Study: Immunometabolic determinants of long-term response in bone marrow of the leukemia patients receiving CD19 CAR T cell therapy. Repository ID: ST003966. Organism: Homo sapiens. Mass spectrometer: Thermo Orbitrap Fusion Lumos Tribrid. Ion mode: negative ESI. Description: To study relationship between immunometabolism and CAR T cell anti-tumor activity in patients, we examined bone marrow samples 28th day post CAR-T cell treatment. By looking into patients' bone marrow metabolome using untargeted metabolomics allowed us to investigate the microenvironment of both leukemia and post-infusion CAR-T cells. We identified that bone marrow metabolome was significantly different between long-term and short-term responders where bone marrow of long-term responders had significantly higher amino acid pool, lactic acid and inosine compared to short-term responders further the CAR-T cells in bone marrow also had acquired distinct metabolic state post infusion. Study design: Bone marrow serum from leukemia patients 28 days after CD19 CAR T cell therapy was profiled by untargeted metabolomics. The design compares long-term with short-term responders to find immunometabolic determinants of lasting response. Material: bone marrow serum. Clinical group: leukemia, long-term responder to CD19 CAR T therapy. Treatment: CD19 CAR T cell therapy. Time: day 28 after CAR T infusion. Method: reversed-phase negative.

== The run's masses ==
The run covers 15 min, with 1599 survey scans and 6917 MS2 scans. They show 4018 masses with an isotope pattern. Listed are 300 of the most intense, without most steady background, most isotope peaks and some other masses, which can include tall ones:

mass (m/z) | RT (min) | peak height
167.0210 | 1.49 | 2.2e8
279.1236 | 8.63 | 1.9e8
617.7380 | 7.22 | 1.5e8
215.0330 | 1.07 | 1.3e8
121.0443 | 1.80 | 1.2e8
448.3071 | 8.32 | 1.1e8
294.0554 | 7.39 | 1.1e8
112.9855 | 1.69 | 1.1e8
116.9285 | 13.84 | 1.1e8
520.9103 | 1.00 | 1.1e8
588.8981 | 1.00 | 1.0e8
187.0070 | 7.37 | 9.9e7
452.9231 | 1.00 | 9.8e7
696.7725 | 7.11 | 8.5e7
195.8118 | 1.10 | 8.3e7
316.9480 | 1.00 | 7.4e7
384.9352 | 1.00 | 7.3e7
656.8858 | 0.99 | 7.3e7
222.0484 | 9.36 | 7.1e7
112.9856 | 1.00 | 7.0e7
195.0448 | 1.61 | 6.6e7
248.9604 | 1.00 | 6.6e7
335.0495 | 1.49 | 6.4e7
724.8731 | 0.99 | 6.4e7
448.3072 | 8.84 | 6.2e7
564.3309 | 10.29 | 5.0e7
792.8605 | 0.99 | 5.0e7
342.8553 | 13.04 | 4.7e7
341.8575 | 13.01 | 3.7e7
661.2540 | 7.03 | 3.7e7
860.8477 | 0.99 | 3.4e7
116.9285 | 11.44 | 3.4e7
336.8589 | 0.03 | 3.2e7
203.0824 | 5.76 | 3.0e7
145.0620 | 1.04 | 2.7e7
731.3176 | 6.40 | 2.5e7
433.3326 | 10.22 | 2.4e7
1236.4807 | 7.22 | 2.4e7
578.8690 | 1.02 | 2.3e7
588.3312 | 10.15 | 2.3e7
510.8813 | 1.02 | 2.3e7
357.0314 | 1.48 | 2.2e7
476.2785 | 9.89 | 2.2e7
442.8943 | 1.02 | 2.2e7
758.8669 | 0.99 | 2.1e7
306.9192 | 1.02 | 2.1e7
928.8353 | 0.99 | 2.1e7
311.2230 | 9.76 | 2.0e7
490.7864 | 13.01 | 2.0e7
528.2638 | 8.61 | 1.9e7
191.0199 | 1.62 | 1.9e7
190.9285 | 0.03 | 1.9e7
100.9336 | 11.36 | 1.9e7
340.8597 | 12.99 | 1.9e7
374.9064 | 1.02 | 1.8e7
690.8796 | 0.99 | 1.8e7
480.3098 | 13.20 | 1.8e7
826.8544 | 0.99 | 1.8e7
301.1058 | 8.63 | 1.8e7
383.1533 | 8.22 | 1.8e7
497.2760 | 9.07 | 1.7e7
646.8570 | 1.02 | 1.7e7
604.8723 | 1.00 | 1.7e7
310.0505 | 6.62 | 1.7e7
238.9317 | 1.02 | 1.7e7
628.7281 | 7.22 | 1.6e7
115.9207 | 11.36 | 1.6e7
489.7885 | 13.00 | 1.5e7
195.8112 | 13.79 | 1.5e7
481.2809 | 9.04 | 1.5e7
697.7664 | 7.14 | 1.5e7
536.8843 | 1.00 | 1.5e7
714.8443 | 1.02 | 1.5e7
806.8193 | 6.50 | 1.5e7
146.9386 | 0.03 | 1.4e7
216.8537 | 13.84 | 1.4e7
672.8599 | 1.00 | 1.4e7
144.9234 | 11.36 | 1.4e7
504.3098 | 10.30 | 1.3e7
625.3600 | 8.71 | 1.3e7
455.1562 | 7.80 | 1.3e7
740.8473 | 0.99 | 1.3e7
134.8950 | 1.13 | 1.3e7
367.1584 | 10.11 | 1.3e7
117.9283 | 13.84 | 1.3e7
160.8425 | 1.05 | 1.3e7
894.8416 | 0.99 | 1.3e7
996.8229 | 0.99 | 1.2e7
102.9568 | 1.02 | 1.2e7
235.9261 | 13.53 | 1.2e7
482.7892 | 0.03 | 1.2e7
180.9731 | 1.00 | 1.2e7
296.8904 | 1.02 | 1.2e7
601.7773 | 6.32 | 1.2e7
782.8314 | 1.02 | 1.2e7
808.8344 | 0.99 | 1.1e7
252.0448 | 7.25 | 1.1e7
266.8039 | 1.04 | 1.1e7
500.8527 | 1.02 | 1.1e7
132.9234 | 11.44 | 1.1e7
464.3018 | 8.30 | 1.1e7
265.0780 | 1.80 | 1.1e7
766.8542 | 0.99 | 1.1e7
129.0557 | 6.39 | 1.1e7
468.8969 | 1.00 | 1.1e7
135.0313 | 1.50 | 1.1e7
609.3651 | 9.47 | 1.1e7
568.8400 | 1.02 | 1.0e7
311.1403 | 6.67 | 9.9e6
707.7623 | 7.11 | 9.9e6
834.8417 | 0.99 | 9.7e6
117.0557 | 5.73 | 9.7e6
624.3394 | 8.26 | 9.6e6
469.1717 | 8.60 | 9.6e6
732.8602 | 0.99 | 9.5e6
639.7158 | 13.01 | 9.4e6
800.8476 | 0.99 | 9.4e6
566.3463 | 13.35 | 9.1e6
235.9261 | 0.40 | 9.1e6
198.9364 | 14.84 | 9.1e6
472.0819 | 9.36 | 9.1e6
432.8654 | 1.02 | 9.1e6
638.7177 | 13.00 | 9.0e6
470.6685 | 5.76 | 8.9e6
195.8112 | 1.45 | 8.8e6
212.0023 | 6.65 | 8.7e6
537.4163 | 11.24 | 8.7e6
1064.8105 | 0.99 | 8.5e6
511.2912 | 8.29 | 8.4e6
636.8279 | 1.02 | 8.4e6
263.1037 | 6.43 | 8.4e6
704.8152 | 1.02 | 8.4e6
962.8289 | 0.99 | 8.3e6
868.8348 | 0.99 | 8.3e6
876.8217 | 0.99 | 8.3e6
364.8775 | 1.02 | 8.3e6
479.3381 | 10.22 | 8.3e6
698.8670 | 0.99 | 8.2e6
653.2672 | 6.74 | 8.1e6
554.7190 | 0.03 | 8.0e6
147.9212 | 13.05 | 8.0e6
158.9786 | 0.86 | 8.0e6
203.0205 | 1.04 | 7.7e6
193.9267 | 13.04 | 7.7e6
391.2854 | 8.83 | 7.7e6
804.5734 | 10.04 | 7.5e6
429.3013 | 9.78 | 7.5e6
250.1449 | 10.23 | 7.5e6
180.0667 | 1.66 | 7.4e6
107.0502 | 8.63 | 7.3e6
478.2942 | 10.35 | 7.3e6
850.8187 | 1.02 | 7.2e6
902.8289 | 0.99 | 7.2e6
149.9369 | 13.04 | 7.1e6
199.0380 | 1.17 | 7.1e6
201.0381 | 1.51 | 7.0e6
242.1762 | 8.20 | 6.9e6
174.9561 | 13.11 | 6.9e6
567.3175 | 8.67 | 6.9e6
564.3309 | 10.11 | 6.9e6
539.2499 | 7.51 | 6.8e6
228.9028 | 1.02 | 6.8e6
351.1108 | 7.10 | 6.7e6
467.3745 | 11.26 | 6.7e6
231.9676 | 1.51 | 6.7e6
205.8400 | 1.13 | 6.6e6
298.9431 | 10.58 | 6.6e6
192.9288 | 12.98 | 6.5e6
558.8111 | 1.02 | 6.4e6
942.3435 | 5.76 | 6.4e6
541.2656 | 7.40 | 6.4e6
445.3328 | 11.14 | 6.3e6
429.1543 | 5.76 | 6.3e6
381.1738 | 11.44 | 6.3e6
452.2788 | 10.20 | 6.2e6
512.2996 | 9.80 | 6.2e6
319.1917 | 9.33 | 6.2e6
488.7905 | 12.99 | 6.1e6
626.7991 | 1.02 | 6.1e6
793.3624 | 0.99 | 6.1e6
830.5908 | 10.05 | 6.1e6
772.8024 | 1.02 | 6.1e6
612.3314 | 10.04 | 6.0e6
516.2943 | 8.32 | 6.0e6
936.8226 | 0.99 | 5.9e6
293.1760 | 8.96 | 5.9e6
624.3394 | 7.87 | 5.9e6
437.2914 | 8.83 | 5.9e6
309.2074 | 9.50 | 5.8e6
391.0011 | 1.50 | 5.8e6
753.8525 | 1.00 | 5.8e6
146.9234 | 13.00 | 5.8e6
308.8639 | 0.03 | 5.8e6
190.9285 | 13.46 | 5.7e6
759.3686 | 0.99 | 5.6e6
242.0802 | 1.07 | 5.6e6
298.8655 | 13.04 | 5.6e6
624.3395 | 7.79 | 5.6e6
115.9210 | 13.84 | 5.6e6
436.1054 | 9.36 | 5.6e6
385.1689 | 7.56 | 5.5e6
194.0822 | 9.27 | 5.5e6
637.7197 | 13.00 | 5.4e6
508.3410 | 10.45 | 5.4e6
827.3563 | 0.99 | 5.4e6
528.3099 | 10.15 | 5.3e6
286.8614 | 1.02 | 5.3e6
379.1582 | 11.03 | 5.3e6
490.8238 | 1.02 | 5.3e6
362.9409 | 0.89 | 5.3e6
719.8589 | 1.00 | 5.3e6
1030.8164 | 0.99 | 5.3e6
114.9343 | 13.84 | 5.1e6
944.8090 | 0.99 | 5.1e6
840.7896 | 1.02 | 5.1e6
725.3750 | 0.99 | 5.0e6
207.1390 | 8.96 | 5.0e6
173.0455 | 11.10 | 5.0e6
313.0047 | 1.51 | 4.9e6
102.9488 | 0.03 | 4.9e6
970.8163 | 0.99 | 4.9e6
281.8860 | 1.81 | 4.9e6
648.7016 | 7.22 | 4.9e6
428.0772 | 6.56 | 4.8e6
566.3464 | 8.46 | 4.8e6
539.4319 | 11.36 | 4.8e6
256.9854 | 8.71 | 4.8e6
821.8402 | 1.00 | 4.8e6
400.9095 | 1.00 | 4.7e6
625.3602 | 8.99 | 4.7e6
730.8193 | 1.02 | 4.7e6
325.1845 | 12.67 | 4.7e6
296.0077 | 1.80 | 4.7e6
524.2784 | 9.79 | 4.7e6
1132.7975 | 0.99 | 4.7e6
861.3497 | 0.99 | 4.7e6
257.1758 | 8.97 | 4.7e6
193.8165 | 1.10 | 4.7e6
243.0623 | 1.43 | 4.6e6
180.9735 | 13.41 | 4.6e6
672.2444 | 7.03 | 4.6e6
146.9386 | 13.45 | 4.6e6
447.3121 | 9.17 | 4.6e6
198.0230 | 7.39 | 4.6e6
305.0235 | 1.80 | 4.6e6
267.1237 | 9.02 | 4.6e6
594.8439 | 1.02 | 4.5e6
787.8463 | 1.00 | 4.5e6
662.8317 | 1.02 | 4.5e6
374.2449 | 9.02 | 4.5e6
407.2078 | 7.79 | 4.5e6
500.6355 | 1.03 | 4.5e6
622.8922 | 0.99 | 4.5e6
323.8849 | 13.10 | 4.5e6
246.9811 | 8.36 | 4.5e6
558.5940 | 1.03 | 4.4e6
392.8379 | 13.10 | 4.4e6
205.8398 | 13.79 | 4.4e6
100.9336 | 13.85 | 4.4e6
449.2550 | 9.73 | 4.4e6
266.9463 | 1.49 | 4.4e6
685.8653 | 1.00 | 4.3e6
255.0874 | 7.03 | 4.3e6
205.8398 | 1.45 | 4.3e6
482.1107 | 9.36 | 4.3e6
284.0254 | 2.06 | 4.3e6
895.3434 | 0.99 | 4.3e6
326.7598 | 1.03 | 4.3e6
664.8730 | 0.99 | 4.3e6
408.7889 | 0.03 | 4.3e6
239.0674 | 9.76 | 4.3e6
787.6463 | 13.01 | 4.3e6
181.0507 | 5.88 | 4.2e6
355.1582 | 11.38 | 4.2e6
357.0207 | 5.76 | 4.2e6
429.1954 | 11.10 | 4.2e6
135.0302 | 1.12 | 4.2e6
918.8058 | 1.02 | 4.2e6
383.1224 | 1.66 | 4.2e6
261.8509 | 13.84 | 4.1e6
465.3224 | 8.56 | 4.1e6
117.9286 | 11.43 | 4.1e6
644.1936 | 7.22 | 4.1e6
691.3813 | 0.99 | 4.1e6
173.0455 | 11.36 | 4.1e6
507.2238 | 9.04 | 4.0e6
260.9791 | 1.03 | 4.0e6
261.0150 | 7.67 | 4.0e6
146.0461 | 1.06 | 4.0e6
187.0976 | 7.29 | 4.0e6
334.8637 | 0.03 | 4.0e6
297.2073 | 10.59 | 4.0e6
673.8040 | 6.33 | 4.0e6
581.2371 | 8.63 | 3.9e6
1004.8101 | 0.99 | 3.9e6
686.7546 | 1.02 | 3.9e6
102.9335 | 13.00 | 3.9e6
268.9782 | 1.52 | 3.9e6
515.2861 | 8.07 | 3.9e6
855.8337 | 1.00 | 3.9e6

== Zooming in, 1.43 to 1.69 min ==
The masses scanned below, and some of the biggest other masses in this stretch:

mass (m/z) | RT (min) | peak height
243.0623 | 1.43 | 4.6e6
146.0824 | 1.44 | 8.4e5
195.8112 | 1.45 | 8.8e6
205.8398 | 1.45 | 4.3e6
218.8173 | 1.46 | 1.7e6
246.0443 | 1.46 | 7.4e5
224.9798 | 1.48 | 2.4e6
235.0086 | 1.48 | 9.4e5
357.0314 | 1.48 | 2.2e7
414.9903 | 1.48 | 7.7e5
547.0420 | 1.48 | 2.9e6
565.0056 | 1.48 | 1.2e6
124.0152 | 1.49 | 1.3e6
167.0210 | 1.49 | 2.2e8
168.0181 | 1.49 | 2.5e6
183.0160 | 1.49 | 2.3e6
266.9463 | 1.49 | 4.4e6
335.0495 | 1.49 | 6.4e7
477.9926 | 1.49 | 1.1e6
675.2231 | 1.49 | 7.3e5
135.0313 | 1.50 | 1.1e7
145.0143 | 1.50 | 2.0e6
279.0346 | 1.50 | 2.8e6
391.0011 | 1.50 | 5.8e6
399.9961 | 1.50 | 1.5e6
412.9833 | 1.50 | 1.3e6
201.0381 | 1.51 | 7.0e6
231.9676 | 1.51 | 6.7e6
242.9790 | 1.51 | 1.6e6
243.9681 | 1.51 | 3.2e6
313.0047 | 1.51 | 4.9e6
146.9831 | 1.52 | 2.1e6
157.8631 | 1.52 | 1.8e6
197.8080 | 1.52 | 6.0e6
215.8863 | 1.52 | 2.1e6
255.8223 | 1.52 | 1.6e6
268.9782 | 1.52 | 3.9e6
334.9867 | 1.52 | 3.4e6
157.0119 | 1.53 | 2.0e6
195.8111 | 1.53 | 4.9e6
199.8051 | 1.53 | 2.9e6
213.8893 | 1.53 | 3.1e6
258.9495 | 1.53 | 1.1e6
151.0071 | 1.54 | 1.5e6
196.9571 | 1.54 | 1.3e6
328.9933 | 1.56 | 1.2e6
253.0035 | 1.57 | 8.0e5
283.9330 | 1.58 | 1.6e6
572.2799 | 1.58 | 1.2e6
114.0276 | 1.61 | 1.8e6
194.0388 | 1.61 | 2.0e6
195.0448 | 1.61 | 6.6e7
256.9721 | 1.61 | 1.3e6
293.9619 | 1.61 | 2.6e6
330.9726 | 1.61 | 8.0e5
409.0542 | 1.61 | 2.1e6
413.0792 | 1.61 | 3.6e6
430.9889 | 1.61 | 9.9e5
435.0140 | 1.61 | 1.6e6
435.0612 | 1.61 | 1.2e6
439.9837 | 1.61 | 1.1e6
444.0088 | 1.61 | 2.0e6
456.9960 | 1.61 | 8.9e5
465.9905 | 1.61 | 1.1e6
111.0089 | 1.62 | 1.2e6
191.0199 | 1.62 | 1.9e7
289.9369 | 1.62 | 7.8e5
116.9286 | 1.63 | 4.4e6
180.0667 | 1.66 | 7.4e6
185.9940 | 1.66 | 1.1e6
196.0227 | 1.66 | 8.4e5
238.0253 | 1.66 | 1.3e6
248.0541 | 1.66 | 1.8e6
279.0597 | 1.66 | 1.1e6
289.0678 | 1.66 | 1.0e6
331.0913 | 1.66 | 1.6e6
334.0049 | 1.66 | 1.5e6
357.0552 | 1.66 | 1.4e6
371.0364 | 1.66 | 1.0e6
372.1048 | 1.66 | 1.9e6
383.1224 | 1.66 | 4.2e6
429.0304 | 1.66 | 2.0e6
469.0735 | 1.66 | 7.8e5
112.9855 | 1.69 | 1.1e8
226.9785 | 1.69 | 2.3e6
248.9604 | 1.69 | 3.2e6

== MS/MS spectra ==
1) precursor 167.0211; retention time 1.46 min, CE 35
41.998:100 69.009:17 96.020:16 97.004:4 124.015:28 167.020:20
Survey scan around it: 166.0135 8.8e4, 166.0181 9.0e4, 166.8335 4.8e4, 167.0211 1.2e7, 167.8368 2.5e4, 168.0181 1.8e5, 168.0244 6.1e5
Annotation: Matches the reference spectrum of Uric acid. Formula C5H4N4O3, ion [M-H]-, structure c12nc(O)[nH]c1nc(O)nc2O. Compound class: Imidazopyrimidines.
Annotated peaks: m/z 41.998 CNO-; m/z 69.009 C2HN2O-; m/z 96.020 C3H2N3O-; m/z 97.004 C3HN2O2-; m/z 124.015 C4H2N3O2-; m/z 167.020 precursor

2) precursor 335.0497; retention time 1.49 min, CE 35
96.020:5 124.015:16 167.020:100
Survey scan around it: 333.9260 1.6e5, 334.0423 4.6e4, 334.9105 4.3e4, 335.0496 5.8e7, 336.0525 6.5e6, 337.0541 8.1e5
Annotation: Comes out with scan 1, and the two masses fit one molecule, C5H4N4O3, as [M-H]- there and [2M-H]- here. The ion is then C10H7N8O6-.
Annotated peaks: m/z 96.020 C3H2N3O-; m/z 124.015 C4H2N3O2-; m/z 167.020 C5H3N4O3-

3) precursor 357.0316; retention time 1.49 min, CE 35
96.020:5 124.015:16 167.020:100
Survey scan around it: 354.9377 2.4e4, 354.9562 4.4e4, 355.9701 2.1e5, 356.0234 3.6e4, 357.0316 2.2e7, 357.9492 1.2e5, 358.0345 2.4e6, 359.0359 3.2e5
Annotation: Comes out with scan 1, and together they fit one molecule, C5H4N4O3, as [M-H]- there and [2M+Na-2H]- here. That would make the ion C10H6N8NaO6-.
Annotated peaks: m/z 96.020 C3H2N3O-; m/z 124.015 C4H2N3O2-; m/z 167.020 C5H3N4O3-

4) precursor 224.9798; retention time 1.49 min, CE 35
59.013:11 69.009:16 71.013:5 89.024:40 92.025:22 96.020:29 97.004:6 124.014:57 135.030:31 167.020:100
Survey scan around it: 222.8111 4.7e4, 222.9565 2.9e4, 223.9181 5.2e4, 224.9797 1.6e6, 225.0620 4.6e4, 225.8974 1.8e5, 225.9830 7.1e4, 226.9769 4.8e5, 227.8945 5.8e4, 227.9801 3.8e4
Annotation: No formula scored well. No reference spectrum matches.

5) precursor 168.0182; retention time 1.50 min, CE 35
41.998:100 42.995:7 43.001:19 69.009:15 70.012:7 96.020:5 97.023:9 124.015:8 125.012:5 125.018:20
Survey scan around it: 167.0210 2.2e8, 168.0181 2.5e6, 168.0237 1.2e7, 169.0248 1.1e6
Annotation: No formula scored well. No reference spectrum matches. The spectrum may be mixed.

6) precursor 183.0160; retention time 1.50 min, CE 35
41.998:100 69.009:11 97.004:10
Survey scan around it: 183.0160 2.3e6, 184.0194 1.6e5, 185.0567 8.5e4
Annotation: Likely formula C5H4N4O4 ([M-H]-, ion C5H3N4O4-). (p = 0.99).
Structure candidates for C5H4N4O4 [M-H]-, most likely first: 1,3,6,8-Tetraazaspiro[4.4]nonane-2,4,7,9-tetrone, O=C1NC(=O)C2(N1)NC(=O)NC2=O, p=0.24; 5-Hydroxyisourate, O=C1N=C(O)C2(O)NC(O)=NC2=N1, p=0.18; O=C1NC(=O)C23NC(=O)NC2(N1)O3, p=0.08; 4-hydroxy-3,9-dihydropurine-2,6,8-trione, O=C1N=C2C(=O)NC(=O)NC2(O)N1, p=0.03; other, p=0.47
Annotated peaks: m/z 41.998 CNO-; m/z 69.009 C2HN2O-; m/z 97.004 C3HN2O2-

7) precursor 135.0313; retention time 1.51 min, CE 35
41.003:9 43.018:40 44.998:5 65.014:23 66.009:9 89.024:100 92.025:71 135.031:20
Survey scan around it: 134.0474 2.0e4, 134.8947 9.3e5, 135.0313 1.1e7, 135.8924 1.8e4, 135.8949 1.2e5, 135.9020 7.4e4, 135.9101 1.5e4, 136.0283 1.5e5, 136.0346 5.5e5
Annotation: Ion formula C5H3N4O-; adduct and structure open.

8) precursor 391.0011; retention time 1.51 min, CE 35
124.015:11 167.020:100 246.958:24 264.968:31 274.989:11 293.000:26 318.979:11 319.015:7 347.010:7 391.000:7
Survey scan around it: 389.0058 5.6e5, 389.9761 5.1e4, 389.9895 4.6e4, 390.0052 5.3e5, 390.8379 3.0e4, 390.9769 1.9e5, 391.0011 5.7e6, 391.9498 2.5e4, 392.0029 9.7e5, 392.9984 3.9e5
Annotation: Likely inorganic or metal-containing ion. A better scan would help confirm this. (p = 0.78)

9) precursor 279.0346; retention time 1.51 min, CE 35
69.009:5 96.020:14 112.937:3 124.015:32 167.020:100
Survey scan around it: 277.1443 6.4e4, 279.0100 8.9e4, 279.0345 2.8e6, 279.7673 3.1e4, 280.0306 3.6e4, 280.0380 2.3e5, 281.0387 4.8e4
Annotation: No formula scored well. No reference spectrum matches.

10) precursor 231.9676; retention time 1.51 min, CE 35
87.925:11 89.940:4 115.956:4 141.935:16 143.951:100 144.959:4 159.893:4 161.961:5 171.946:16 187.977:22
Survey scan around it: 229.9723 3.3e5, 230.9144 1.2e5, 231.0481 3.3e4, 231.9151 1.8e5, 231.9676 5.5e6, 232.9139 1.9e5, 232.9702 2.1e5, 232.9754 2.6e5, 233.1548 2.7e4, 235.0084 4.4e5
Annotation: Likely inorganic or metal-containing ion. (p = 0.80)

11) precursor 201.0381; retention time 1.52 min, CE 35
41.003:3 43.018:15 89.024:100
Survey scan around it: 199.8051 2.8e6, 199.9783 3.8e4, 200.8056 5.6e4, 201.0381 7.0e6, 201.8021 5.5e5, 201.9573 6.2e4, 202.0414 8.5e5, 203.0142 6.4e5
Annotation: Best ion formula, uncertain: C6H10NaO6-. This ion alone may not settle the call. (p = 0.75).
Annotated peaks: m/z 43.018 C2H3O-; m/z 89.024 C3H5O3-

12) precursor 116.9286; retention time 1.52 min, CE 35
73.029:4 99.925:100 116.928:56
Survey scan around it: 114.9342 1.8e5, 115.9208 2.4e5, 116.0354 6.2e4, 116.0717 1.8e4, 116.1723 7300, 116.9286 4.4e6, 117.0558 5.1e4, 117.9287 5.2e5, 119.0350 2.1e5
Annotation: Likely inorganic or metal-containing ion. A better scan would help confirm this. (p = 0.78)

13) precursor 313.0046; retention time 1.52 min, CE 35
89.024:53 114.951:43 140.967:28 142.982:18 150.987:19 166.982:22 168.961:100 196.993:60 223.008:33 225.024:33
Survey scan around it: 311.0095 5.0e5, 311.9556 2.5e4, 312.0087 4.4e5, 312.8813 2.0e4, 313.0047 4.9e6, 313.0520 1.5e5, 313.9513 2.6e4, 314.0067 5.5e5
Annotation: No formula scored well. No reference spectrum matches.

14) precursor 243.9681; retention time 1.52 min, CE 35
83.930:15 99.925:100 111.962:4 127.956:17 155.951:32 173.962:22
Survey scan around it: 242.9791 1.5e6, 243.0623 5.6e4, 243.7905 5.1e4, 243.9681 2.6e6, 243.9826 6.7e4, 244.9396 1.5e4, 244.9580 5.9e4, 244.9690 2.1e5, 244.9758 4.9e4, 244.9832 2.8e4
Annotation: Likely inorganic or metal-containing ion. (p = 0.80)

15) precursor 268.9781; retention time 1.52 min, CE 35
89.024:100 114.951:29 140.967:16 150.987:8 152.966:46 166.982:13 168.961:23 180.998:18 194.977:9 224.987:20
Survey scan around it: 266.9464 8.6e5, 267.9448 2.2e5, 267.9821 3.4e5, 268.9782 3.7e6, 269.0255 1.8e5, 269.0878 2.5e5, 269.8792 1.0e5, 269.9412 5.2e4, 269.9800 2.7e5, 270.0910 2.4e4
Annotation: Likely inorganic or metal-containing ion. (p = 0.80)

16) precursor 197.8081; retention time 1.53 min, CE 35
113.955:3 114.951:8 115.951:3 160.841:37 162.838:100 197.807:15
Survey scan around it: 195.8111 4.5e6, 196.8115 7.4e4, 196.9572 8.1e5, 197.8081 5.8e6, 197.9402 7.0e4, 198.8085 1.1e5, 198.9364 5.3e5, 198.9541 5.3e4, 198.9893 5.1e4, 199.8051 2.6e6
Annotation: Likely inorganic or metal-containing ion. A better scan would help confirm this. (p = 0.71)

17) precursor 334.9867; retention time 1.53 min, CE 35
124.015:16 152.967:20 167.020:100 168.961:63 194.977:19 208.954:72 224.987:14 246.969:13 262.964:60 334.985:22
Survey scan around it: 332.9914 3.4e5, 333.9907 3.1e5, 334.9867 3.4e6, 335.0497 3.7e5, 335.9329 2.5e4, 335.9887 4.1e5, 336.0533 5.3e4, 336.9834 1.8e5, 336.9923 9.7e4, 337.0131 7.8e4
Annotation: Likely inorganic or metal-containing ion. (p = 0.80)

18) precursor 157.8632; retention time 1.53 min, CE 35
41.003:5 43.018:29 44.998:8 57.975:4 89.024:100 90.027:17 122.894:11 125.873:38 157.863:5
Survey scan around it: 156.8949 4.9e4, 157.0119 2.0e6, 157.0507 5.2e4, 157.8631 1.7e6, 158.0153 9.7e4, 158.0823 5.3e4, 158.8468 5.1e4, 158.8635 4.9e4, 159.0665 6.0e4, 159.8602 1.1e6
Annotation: Likely inorganic or metal-containing ion. A better scan would help confirm this. (p = 0.78)

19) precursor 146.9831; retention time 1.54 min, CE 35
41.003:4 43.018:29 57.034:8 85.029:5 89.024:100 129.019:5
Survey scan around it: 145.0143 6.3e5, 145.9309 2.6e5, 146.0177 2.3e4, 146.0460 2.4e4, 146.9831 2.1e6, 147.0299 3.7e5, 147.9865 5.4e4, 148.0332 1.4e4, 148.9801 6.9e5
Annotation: No formula scored well. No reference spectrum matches.

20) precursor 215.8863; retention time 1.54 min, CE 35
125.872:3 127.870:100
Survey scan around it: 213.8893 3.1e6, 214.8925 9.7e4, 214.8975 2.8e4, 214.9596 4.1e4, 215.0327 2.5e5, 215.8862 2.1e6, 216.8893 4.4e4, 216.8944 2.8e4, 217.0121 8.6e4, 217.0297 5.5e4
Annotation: Likely inorganic or metal-containing ion. (p = 0.80)

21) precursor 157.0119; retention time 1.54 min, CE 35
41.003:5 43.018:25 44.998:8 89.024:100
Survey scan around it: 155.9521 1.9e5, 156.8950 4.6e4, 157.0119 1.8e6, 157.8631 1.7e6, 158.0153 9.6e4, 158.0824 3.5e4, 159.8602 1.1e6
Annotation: [M-H+HCOONa]- of C3H6O3, probably Lactic acid, CC(O)C(=O)O. This ion alone may not settle the call. (p = 0.74).
Annotated peaks: m/z 41.003 C2HO-; m/z 43.018 C2H3O-; m/z 44.998 CHO2-; m/z 89.024 C3H5O3-

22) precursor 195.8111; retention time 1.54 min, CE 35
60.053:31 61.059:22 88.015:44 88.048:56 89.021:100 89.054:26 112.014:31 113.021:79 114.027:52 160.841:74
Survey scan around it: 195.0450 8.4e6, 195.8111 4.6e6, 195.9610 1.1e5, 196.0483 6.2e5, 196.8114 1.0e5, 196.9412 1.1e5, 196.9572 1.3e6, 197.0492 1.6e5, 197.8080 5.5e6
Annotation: Likely inorganic or metal-containing ion. A better scan would help confirm this. (p = 0.78)

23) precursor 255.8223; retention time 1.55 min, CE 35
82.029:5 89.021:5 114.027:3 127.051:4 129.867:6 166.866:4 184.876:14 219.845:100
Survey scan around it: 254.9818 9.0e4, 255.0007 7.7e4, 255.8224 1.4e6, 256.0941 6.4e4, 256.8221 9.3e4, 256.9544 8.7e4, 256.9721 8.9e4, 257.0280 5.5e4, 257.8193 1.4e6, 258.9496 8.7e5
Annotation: Likely inorganic or metal-containing ion. A better scan would help confirm this. (p = 0.78)

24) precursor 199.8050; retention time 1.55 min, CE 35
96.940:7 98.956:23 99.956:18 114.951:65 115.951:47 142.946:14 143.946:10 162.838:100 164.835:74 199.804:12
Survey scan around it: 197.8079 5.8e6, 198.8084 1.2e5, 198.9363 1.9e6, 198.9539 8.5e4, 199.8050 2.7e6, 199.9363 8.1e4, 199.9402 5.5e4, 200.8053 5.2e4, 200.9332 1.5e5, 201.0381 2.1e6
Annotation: Likely inorganic or metal-containing ion. (p = 0.80)

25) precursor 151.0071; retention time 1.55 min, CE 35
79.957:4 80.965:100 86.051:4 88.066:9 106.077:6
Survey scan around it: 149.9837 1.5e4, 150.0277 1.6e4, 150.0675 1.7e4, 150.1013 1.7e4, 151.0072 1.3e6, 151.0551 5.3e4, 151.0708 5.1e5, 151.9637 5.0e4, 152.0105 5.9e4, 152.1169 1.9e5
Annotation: Likely formula C4H8O4S ([M-H]-, ion C4H7O4S-). (p = 0.83).
Structure candidates for C4H8O4S [M-H]-, most likely first: 3-oxobutane-1-sulfonic acid, CC(=O)CCS(=O)(=O)O, p=0.12; C=C(CO)CS(=O)(=O)O (in silico), p=0.09; 1-hydroxybut-2-ene-2-sulfonic acid, CC=C(CO)S(=O)(=O)O (in silico), p=0.03; other, p=0.76
Annotated peaks: m/z 80.965 HO3S-

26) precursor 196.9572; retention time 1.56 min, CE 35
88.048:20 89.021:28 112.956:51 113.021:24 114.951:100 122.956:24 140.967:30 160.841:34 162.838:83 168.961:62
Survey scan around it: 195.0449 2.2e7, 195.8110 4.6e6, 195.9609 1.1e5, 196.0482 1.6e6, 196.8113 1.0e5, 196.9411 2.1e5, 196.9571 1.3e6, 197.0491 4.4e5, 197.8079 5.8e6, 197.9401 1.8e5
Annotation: Mass differences fit CO to 168.961, C2H2O3 to 122.956. No formula scored well. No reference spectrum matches.

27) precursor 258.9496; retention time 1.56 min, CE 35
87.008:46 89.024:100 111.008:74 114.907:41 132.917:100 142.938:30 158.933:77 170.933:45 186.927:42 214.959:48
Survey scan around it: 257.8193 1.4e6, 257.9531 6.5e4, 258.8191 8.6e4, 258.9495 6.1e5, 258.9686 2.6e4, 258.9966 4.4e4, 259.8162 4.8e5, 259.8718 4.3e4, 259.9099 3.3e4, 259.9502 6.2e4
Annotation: Likely inorganic or metal-containing ion. (p = 0.80)

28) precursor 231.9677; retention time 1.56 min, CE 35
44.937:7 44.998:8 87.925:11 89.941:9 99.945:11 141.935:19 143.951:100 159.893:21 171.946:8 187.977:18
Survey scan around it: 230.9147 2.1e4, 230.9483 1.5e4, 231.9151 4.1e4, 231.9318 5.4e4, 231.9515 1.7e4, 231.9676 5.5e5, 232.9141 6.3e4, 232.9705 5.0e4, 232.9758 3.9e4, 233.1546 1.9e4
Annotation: Likely inorganic or metal-containing ion. (p = 0.80)

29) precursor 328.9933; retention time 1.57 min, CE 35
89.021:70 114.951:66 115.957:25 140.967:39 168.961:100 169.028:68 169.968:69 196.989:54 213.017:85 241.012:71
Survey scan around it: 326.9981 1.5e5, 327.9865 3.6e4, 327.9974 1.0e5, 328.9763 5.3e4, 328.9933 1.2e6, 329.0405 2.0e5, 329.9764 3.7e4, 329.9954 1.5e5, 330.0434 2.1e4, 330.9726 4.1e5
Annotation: No formula scored well. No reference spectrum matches.

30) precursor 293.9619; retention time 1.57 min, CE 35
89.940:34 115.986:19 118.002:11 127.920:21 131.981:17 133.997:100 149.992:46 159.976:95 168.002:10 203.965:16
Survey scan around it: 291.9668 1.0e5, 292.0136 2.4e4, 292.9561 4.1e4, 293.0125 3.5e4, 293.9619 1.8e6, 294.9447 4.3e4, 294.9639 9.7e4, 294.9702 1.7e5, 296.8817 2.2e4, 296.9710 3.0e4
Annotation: Likely inorganic or metal-containing ion. (p = 0.80)

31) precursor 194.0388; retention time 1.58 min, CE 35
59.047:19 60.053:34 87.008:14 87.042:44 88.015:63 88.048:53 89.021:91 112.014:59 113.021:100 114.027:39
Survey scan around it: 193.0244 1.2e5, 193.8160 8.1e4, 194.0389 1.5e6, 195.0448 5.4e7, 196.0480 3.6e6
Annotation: Probably not a sample metabolite as such: magnesium adduct ion, MgC3H10N2O6-. (p = 0.55)

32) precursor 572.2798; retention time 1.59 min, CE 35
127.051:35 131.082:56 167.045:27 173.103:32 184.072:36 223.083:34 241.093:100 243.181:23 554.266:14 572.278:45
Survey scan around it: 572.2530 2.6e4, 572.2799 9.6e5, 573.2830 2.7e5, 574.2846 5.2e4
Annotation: Likely formula C22H39N9O9 ([M-H]-, ion C22H38N9O9-). (p = 0.99). Likely class: Polypeptides.
Annotated peaks: m/z 127.051 C5H7N2O2-; m/z 131.082 C5H11N2O2-; m/z 167.045 C7H7N2O3-; m/z 173.103 C6H13N4O2-; m/z 184.072 C7H10N3O3-; m/z 223.083 C9H11N4O3-; m/z 241.093 C9H13N4O4-; m/z 243.181 C11H23N4O2-; m/z 554.266 C22H36N9O8-; m/z 572.278 precursor

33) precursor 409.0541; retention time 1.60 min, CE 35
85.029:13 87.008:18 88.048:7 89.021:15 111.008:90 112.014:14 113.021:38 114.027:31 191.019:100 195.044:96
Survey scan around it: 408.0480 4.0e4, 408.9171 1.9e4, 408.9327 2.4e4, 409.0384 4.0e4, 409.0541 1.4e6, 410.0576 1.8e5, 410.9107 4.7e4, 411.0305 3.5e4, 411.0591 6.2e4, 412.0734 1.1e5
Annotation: No formula scored well. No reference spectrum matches.

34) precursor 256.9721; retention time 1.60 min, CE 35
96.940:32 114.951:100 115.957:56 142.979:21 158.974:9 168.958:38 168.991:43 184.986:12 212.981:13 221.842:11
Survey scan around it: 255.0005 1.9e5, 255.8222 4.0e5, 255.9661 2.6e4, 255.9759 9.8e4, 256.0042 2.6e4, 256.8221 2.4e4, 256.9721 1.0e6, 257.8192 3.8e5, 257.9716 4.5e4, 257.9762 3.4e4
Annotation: Likely inorganic or metal-containing ion. (p = 0.80)

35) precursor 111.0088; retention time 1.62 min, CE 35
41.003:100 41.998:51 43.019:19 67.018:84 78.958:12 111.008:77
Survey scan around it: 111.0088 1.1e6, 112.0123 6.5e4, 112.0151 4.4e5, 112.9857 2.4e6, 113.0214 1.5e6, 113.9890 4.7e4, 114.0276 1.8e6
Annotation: Mass differences fit CO2 to 67.018. No formula scored well. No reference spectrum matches.

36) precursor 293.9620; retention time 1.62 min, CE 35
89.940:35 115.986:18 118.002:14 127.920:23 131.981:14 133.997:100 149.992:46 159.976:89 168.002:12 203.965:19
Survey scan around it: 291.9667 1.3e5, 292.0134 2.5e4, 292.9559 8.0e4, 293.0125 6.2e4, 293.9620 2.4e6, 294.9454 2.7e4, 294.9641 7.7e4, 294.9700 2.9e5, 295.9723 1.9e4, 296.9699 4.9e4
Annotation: Likely inorganic or metal-containing ion. (p = 0.80)

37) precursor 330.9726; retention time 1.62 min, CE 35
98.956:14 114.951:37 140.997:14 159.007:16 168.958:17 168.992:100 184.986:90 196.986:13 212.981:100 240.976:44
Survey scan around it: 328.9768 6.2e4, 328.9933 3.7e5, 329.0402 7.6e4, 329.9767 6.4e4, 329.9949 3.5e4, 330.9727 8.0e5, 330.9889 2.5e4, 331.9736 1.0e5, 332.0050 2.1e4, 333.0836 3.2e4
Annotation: Likely inorganic or metal-containing ion. (p = 0.80)

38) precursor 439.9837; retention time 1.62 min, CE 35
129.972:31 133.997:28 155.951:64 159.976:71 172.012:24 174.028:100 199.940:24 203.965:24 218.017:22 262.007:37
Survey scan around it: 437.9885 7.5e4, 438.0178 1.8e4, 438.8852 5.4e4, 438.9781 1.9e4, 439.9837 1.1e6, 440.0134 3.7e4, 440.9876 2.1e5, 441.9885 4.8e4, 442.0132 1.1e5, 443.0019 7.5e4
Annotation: Probably not a sample metabolite as such: iron adduct ion, FeC11H16N2O11S-. (p = 0.55)

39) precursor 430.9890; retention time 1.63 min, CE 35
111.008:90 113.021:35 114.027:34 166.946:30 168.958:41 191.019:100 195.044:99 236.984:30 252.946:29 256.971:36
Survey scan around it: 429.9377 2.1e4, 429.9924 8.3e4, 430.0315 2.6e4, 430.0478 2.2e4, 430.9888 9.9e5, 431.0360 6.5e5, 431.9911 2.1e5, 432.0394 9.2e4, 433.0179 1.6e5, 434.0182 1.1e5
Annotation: No formula scored well. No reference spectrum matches.

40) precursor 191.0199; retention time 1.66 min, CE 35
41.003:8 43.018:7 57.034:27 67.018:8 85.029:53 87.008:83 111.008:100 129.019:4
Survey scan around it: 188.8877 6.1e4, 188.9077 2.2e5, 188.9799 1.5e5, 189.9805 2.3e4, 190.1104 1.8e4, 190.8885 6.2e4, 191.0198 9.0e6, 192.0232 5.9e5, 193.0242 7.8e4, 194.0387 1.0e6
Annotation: Putatively Citric acid (C6H8O7, [M-H]-): O=C(O)CC(O)(CC(=O)O)C(=O)O.
Annotated peaks: m/z 41.003 C2HO-; m/z 43.018 C2H3O-; m/z 57.034 C3H5O-; m/z 67.018 C4H3O-; m/z 85.029 C4H5O2-; m/z 87.008 C3H3O3-; m/z 111.008 C5H3O3-; m/z 129.019 C5H5O4-

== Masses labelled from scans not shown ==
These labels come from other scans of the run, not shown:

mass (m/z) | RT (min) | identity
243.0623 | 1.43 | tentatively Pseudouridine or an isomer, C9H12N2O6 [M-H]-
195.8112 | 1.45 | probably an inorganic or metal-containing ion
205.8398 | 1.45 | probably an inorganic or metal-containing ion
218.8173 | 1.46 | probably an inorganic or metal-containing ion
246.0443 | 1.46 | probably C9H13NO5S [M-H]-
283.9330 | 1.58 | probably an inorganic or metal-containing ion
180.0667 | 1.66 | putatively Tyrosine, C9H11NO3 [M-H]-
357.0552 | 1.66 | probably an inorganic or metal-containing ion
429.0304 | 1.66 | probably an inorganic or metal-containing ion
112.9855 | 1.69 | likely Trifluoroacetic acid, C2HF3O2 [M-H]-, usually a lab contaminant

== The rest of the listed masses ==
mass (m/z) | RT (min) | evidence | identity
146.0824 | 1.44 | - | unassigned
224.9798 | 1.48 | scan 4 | unassigned
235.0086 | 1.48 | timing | probably [M-H+HCOONa]- of the molecule that gives 167.0210 (putatively Uric acid)
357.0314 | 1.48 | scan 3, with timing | probably [2M+Na-2H]- of the molecule that gives 167.0210 (putatively Uric acid)
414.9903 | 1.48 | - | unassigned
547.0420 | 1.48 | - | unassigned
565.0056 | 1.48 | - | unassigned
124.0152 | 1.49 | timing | probably an in-source fragment of the molecule that gives 167.0210 (putatively Uric acid)
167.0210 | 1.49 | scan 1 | putatively Uric acid, C5H4N4O3 [M-H]-
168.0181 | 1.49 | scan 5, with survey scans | probably an isotope peak of 167.0210
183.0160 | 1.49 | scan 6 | probably C5H4N4O4 [M-H]-
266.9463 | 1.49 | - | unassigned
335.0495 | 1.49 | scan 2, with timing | probably [2M-H]- of the molecule that gives 167.0210 (putatively Uric acid)
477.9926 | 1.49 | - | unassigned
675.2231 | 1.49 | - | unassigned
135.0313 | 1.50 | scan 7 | probably C5H3N4O-
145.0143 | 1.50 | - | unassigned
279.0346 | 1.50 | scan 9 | unassigned
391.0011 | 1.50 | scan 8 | probably an inorganic or metal-containing ion
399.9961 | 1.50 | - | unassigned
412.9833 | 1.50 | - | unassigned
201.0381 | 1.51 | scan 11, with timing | probably [2M+Na-2H]- of the molecule that gives 157.0119 (likely Lactic acid)
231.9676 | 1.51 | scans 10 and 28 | probably an inorganic or metal-containing ion
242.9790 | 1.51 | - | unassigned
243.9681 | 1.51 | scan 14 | probably an inorganic or metal-containing ion
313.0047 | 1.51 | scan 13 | unassigned
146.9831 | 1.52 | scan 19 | unassigned
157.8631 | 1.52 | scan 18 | probably an inorganic or metal-containing ion
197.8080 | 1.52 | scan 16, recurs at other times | probably an inorganic or metal-containing ion (perhaps background, or a peak's tail)
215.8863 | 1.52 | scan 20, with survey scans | probably an isotope peak of 213.8893
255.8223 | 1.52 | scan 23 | probably an inorganic or metal-containing ion
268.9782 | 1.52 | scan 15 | probably an inorganic or metal-containing ion
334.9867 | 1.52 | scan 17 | probably an inorganic or metal-containing ion
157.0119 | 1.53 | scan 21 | likely Lactic acid, C3H6O3 [M-H+HCOONa]-
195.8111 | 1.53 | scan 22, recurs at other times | probably an inorganic or metal-containing ion (perhaps background, or a peak's tail)
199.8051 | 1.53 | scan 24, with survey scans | probably an isotope peak of 197.8080
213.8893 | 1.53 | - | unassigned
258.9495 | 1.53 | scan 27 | probably an inorganic or metal-containing ion
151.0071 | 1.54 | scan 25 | probably C4H8O4S [M-H]-
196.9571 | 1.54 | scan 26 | unassigned
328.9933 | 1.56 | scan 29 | unassigned
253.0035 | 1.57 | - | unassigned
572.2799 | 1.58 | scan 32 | probably C22H39N9O9 [M-H]-
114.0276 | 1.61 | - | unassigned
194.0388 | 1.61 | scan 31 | probably a magnesium adduct ion
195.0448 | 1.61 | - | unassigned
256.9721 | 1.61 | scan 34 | probably an inorganic or metal-containing ion
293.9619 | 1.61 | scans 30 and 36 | probably an inorganic or metal-containing ion
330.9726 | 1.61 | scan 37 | probably an inorganic or metal-containing ion
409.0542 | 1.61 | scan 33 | unassigned
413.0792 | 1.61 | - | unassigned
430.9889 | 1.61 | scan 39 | unassigned
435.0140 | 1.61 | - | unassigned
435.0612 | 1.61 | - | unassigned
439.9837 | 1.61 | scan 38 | probably an iron adduct ion
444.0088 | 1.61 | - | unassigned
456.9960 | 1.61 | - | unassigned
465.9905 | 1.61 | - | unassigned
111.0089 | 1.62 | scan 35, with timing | probably an in-source fragment of the molecule that gives 191.0199 (putatively Citric acid)
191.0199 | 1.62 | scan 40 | putatively Citric acid, C6H8O7 [M-H]-
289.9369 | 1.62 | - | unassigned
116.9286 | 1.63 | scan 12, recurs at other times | probably an inorganic or metal-containing ion (perhaps background, or a peak's tail)
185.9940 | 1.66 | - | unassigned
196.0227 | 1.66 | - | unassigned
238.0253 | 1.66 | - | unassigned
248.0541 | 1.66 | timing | probably [M-H+HCOONa]- of the molecule that gives 180.0667 (putatively Tyrosine)
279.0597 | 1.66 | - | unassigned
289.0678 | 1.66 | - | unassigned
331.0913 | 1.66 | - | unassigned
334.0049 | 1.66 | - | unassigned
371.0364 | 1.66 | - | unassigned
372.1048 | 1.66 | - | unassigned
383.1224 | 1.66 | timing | probably [2M+Na-2H]- of the molecule that gives 180.0667 (putatively Tyrosine)
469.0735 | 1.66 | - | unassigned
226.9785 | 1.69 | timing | probably [2M-H]- of the molecule that gives 112.9855 (likely Trifluoroacetic acid), usually a lab contaminant
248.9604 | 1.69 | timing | probably [2M+Na-2H]- of the molecule that gives 112.9855 (likely Trifluoroacetic acid), usually a lab contaminant

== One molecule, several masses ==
- At 1.49 min, 5 masses probably come from one molecule, putatively Uric acid (C5H4N4O3): 167.0210 [M-H]-, 235.0086 [M-H+HCOONa]-, 335.0495 [2M-H]-, 357.0314 [2M+Na-2H]- and 124.0152 fragment.
- At 1.53 min, 2 masses probably come from one molecule, likely Lactic acid (C3H6O3): 157.0119 [M-H+HCOONa]- and 201.0381 [2M+Na-2H]-.
- At 1.62 min, 2 masses probably come from one molecule, putatively Citric acid (C6H8O7): 191.0199 [M-H]- and 111.0089 fragment.
- At 1.66 min, 3 masses probably come from one molecule, putatively Tyrosine (C9H11NO3): 180.0667 [M-H]-, 248.0541 [M-H+HCOONa]- and 383.1224 [2M+Na-2H]-.
- At 1.69 min, 3 masses probably come from one molecule, likely Trifluoroacetic acid (C2HF3O2), usually a lab contaminant: 112.9855 [M-H]-, 226.9785 [2M-H]- and 248.9604 [2M+Na-2H]-.